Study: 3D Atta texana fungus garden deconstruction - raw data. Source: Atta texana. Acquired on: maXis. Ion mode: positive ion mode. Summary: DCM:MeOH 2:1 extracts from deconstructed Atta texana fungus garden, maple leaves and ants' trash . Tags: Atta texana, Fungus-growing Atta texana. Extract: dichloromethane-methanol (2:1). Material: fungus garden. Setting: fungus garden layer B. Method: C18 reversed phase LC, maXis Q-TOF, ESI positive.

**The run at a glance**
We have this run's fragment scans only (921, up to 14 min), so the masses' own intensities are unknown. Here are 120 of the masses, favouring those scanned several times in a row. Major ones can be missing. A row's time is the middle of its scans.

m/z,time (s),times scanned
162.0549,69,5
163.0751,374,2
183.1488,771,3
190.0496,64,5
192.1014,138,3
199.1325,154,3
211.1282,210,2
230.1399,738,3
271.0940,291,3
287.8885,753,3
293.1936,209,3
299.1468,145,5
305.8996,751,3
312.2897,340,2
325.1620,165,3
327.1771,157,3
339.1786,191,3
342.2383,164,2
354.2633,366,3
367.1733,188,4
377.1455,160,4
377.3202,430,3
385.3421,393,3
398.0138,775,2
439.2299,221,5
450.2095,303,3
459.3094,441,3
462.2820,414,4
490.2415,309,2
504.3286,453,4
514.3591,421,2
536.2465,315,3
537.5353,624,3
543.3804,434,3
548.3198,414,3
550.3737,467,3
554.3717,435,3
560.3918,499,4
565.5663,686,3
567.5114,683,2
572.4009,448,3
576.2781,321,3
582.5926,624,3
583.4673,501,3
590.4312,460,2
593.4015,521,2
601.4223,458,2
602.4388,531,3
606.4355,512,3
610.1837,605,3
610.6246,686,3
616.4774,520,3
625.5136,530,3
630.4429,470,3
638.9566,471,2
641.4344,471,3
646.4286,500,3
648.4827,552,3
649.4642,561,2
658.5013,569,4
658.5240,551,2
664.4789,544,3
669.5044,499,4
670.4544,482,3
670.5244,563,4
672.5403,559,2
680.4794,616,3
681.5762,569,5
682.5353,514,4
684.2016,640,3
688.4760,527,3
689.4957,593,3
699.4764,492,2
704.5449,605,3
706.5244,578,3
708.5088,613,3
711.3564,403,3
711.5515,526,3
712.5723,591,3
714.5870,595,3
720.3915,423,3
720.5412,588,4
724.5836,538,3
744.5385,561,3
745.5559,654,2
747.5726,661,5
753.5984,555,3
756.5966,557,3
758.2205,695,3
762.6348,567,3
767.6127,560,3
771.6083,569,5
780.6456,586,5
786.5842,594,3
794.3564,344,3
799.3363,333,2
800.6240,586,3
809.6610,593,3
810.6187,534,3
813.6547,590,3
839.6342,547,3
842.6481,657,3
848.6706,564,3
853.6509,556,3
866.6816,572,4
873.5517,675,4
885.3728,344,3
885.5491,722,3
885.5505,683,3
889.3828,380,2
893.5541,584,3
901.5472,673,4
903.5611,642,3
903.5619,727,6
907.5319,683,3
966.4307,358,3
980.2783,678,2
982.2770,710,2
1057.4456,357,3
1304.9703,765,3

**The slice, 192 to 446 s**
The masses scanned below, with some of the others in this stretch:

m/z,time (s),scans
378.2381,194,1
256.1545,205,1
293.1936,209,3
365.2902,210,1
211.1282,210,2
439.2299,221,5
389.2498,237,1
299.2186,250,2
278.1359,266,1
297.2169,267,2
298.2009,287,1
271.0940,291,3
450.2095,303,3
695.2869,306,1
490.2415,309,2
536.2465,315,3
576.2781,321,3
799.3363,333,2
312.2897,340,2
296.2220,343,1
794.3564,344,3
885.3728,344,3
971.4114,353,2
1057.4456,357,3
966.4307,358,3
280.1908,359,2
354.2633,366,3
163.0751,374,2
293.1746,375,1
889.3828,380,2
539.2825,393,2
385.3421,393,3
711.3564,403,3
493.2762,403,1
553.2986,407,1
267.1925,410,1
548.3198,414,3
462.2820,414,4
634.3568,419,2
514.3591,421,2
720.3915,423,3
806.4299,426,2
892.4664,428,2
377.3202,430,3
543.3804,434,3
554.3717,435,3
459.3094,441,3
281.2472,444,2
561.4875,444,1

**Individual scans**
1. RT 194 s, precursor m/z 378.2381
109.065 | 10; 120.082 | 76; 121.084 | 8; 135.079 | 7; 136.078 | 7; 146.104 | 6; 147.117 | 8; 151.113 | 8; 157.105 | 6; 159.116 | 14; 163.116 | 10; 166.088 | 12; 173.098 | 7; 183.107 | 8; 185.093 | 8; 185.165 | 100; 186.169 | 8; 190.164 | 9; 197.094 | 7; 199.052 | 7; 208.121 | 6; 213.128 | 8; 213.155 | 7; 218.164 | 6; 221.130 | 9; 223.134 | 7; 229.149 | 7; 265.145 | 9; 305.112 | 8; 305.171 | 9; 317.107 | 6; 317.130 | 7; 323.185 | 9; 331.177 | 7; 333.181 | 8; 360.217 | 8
C20H32N3O4+; most likely C20H31N3O4 as [M+H]+. No structure assigned.
Peak assignments:
- m/z 109.065 C7H9O+
- m/z 147.117 C11H15+
- m/z 159.116 C12H15+
- m/z 185.165 C10H21N2O+
- m/z 213.128 C15H17O+
- m/z 218.164 C13H20N3+
- m/z 333.181 C18H25N2O4+ loss of C2H7N
Candidates for C20H31N3O4 [M+H]+, with the chance of each:
- Val-Ile-Phe, CCC(C)C(NC(=O)C(N)C(C)C)C(=O)NC(Cc1ccccc1)C(=O)O 21%
- Val-Leu-Phe, CC(C)CC(NC(=O)C(N)C(C)C)C(=O)NC(Cc1ccccc1)C(=O)O 15%
- Leu-Val-Phe, CC(C)CC(N)C(=O)NC(C(=O)NC(Cc1ccccc1)C(=O)O)C(C)C 6%
- Ile-Val-Phe, CCC(C)C(N)C(=O)NC(C(=O)NC(Cc1ccccc1)C(=O)O)C(C)C 4%
- other 54%

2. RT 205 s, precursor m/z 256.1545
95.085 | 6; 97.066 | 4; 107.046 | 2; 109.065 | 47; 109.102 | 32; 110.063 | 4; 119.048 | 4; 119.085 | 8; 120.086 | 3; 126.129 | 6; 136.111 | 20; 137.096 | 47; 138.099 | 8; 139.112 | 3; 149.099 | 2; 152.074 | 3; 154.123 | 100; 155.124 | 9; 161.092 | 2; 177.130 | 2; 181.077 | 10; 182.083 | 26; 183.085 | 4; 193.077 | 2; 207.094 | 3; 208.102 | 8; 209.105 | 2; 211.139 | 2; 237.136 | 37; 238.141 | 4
C13H22NO4+; most likely C13H21NO4 as [M+H]+. No structure assigned.
Peak assignments:
- m/z 95.085 C7H11+
- m/z 109.065 C7H9O+
- m/z 109.102 C8H13+
- m/z 119.085 C9H11+
- m/z 126.129 C8H16N+
- m/z 136.111 C9H14N+
- m/z 137.096 C9H13O+
- m/z 154.123 C9H16NO+
- m/z 237.136 C13H19NO3+•

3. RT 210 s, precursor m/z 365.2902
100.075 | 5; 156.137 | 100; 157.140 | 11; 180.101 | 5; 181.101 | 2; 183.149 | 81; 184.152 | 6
The ion is C20H37N4O2+.
Peak assignments:
- m/z 100.075 C5H10NO+
- m/z 156.137 C9H18NO+
- m/z 180.101 C10H14NO2+
- m/z 183.149 C10H19N2O+

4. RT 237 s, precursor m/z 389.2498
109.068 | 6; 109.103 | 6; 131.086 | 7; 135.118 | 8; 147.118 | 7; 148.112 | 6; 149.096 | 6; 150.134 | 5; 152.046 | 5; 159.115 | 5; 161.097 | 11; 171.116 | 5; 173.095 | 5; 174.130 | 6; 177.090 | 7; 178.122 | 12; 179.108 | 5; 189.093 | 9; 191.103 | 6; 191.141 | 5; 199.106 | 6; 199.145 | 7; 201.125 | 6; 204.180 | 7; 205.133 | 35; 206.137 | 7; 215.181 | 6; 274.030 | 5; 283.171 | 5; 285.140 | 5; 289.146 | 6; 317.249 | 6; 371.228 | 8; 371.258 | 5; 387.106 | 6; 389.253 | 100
By mass alone: 149.096 C10H13O+, 148.112 C10H14N+. Formula: undetermined. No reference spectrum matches.

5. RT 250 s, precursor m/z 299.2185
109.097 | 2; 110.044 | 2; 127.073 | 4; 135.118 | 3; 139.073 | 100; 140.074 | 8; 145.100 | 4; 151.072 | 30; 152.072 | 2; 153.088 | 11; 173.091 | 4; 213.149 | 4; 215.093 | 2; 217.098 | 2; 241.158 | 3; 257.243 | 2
C13H27N6O2+; most likely C13H26N6O2 as [M+H]+. No structure assigned.
Candidates for C13H26N6O2 [M+H]+, with the chance of each:
- 2-N,4-N-bis(butoxymethyl)-1,3,5-triazine-2,4,6-triamine, CCCCOCNc1nc(N)nc(NCOCCCC)n1 42%
- 2-N,2-N-bis(butoxymethyl)-1,3,5-triazine-2,4,6-triamine, CCCCOCN(COCCCC)c1nc(N)nc(N)n1 22%
- other 36%

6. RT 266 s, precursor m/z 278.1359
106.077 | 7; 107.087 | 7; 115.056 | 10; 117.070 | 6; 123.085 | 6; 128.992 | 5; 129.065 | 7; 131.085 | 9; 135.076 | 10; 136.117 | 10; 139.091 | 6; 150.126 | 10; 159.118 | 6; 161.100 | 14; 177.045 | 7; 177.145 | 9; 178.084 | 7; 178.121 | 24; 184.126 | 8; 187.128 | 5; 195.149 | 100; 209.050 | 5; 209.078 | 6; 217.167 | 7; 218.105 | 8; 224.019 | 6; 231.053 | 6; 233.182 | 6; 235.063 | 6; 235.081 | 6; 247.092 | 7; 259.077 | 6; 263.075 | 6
By mass alone: 129.065 C5H9N2O2+. Formula: undetermined. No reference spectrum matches.

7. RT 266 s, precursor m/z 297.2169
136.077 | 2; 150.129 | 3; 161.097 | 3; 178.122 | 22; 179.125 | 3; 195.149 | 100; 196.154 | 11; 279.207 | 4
C16H29N2O3+; most likely C16H28N2O3 as [M+H]+. No structure assigned.
Peak assignments:
- m/z 178.122 C11H16NO+
- m/z 195.149 C11H19N2O+

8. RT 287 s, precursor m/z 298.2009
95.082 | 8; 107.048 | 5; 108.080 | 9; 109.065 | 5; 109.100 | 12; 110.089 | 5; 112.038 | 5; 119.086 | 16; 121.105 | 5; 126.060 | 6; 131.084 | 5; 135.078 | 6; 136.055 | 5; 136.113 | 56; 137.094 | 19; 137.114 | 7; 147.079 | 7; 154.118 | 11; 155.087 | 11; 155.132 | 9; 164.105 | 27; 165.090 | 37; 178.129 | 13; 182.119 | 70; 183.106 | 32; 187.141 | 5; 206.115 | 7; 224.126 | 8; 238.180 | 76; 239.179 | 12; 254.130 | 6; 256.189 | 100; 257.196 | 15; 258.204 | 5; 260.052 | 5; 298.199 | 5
Losses from the precursor: C2H4O2 to 238.180. By mass alone: 136.113 C9H14N+, 119.086 C9H11+, 108.080 C7H10N+. Formula: undetermined. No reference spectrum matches.

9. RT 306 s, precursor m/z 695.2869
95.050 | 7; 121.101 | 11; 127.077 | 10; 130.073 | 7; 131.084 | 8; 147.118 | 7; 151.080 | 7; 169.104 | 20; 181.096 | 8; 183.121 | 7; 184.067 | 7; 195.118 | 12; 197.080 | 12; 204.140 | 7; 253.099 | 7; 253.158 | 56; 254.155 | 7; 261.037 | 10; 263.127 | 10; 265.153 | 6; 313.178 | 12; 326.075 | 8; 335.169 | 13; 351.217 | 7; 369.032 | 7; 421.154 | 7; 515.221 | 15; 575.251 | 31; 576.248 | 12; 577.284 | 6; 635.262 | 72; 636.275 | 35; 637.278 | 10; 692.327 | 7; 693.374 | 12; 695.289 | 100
By mass alone: 121.101 C9H13+. Formula: undetermined. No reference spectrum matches.

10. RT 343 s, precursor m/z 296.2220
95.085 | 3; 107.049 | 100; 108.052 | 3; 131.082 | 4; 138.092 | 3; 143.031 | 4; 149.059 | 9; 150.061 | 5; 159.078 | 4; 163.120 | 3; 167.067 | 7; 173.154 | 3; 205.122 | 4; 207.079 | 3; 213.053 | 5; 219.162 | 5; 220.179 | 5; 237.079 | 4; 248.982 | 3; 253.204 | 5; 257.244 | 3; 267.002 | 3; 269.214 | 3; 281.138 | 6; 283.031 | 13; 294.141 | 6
The ion is C17H30NO3+.
Peak assignments:
- m/z 107.049 C7H7O+
- m/z 149.059 C9H9O2+

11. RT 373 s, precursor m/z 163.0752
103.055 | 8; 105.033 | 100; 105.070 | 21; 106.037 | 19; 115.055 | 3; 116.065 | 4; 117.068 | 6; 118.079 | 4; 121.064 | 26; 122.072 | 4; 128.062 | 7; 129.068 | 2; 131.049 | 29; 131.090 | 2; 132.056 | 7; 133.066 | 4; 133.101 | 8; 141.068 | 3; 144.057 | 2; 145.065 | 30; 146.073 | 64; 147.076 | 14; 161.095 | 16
The ion is C10H11O2+.
Peak assignments:
- m/z 103.055 C8H7+ loss of C2H4O2
- m/z 105.033 C7H5O+ loss of C3H6O
- m/z 105.070 C8H9+ loss of C2H2O2
- m/z 121.064 C8H9O+ loss of C2H2O
- m/z 131.049 C9H7O+ loss of CH4O
- m/z 145.065 C10H9O+ loss of H2O
- m/z 146.073 C10H10O+•

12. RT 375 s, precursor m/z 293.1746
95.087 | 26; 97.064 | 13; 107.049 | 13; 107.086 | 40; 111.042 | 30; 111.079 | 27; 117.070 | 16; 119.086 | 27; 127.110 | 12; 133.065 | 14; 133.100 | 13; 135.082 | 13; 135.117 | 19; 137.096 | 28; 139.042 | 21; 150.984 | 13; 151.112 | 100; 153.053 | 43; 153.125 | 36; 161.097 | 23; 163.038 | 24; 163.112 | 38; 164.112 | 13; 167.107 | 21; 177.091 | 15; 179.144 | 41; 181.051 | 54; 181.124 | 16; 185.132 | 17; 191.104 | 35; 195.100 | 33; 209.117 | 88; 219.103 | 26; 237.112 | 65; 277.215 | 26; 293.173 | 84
The ion is C17H25O4+.
Peak assignments:
- m/z 97.064 C6H9O+
- m/z 107.049 C7H7O+
- m/z 107.086 C8H11+
- m/z 117.070 C9H9+
- m/z 119.086 C9H11+
- m/z 133.065 C9H9O+
- m/z 135.117 C10H15+
- m/z 137.096 C9H13O+
- m/z 151.112 C10H15O+
- m/z 161.097 C11H13O+
- m/z 163.038 C9H7O3+
- m/z 163.112 C11H15O+
- m/z 167.107 C10H15O2+
- m/z 177.091 C11H13O2+
- m/z 185.132 C14H17+
- m/z 209.117 C12H17O3+ loss of C5H8O
- m/z 237.112 C13H17O4+ loss of C4H8
- m/z 293.173 precursor

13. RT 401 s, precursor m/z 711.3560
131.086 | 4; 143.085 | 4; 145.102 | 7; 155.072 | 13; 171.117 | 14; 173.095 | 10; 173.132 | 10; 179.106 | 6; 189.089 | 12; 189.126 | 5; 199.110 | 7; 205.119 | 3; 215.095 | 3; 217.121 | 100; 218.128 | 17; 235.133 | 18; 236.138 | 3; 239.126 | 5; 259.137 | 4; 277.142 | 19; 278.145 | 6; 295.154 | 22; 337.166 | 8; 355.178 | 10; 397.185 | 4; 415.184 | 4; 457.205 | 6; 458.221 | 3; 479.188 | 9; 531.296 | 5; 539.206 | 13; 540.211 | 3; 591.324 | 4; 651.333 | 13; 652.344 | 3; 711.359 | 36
Formula C39H44F2N8O3 ([M+H]+), rings plus double bonds: 21. No structure assigned.
Peak assignments:
- m/z 179.106 C11H15O2+
- m/z 189.126 C6H14FN6+
- m/z 199.110 C7H12FN6+
- m/z 218.128 C12H16N3O+
- m/z 235.133 C14H19O3+
- m/z 239.126 C6H16FN6O3+
- m/z 295.154 C17H19N4O+
- m/z 531.296 C32H35N8+
- m/z 711.359 precursor

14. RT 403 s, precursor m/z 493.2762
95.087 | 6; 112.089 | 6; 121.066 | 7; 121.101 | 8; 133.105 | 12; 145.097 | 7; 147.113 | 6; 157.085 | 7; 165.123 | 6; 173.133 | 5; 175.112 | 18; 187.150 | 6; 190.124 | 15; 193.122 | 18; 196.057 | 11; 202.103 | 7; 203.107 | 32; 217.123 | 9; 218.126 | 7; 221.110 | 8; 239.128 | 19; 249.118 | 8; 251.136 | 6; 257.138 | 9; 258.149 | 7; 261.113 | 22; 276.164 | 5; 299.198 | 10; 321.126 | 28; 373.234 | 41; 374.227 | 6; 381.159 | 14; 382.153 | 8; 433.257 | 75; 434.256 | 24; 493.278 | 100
The ion is C25H42NaO8+.
Peak assignments:
- m/z 121.101 C9H13+
- m/z 157.085 C8H13O3+
- m/z 173.133 C13H17+
- m/z 175.112 C12H15O+
- m/z 193.122 C12H17O2+
- m/z 203.107 C13H15O2+
- m/z 217.123 C14H17O2+
- m/z 239.128 C13H19O4+
- m/z 257.138 C13H21O5+
- m/z 261.113 C15H17O4+
- m/z 299.198 C18H28NaO2+
- m/z 373.234 C21H34NaO4+
- m/z 493.278 precursor

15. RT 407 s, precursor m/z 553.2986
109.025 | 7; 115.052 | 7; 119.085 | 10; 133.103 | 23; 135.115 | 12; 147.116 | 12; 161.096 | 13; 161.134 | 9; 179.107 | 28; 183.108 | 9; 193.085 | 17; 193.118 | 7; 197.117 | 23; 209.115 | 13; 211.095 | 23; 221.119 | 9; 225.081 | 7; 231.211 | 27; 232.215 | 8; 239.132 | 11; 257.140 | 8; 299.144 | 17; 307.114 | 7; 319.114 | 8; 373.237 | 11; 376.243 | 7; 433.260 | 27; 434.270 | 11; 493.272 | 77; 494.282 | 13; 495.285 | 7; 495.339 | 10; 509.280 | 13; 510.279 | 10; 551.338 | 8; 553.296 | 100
Losses from the precursor: C6H12O6 to 373.237. By mass alone: 147.116 C11H15+, 119.085 C9H11+. Formula: undetermined. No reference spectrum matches.

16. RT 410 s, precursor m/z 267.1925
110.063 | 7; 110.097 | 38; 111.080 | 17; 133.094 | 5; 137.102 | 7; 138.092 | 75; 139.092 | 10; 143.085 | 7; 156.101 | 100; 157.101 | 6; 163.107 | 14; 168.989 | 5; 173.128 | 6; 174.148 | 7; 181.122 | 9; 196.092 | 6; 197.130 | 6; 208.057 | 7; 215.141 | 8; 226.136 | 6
By mass alone: 163.107 C6H15N2O3+. Formula: undetermined. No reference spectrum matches.

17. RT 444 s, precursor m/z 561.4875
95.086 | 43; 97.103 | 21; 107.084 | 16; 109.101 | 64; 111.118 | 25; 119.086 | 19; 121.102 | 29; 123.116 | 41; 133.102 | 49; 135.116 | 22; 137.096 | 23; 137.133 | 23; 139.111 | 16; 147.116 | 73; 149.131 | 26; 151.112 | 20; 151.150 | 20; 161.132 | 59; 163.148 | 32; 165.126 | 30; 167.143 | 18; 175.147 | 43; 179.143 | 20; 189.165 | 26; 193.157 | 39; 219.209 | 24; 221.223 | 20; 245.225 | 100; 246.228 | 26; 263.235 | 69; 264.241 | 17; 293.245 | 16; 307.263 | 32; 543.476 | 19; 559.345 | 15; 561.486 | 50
The ion is C36H65O4+.
Peak assignments:
- m/z 95.086 C7H11+
- m/z 109.101 C8H13+
- m/z 111.118 C8H15+
- m/z 119.086 C9H11+
- m/z 121.102 C9H13+
- m/z 123.116 C9H15+
- m/z 133.102 C10H13+
- m/z 135.116 C10H15+
- m/z 137.096 C9H13O+
- m/z 137.133 C10H17+
- m/z 139.111 C9H15O+
- m/z 149.131 C11H17+
- m/z 151.112 C10H15O+
- m/z 161.132 C12H17+
- m/z 163.148 C12H19+
- m/z 167.143 C11H19O+
- m/z 179.143 C12H19O+
- m/z 219.209 C16H27+
- m/z 245.225 C18H29+
- m/z 307.263 C20H35O2+
- m/z 543.476 C36H63O3+ loss of H2O
- m/z 561.486 precursor

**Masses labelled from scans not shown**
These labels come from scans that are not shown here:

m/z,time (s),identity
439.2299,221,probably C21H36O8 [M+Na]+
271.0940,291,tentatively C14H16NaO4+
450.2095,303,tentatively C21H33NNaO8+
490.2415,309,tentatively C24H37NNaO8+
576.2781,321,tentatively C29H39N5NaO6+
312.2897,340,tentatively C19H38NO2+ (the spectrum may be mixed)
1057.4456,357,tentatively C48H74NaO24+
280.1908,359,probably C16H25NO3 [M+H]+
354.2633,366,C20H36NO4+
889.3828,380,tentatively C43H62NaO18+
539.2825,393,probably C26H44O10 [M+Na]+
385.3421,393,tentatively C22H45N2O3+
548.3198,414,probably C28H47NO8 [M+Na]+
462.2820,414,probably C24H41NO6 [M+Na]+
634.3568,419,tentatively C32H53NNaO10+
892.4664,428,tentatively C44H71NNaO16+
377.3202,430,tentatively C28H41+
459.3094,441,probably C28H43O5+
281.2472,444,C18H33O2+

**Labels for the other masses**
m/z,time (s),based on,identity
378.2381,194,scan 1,probably C20H31N3O4 [M+H]+
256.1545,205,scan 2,probably C13H21NO4 [M+H]+
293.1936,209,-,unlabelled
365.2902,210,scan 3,C20H37N4O2+
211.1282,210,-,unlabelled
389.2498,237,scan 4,unlabelled
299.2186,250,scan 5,probably C13H26N6O2 [M+H]+
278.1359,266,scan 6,unlabelled
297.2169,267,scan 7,probably C16H28N2O3 [M+H]+
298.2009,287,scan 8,unlabelled
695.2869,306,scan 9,unlabelled
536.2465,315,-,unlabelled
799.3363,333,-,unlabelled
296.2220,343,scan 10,C17H30NO3+
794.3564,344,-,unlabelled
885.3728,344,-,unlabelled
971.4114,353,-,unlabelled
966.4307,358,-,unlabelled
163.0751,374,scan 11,C10H11O2+
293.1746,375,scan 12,C17H25O4+
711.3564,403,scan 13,probably C39H44F2N8O3 [M+H]+
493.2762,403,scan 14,C25H42NaO8+
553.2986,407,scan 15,unlabelled
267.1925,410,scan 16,unlabelled
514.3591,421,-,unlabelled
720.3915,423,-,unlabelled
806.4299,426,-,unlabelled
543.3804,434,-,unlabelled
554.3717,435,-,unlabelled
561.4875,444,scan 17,C36H65O4+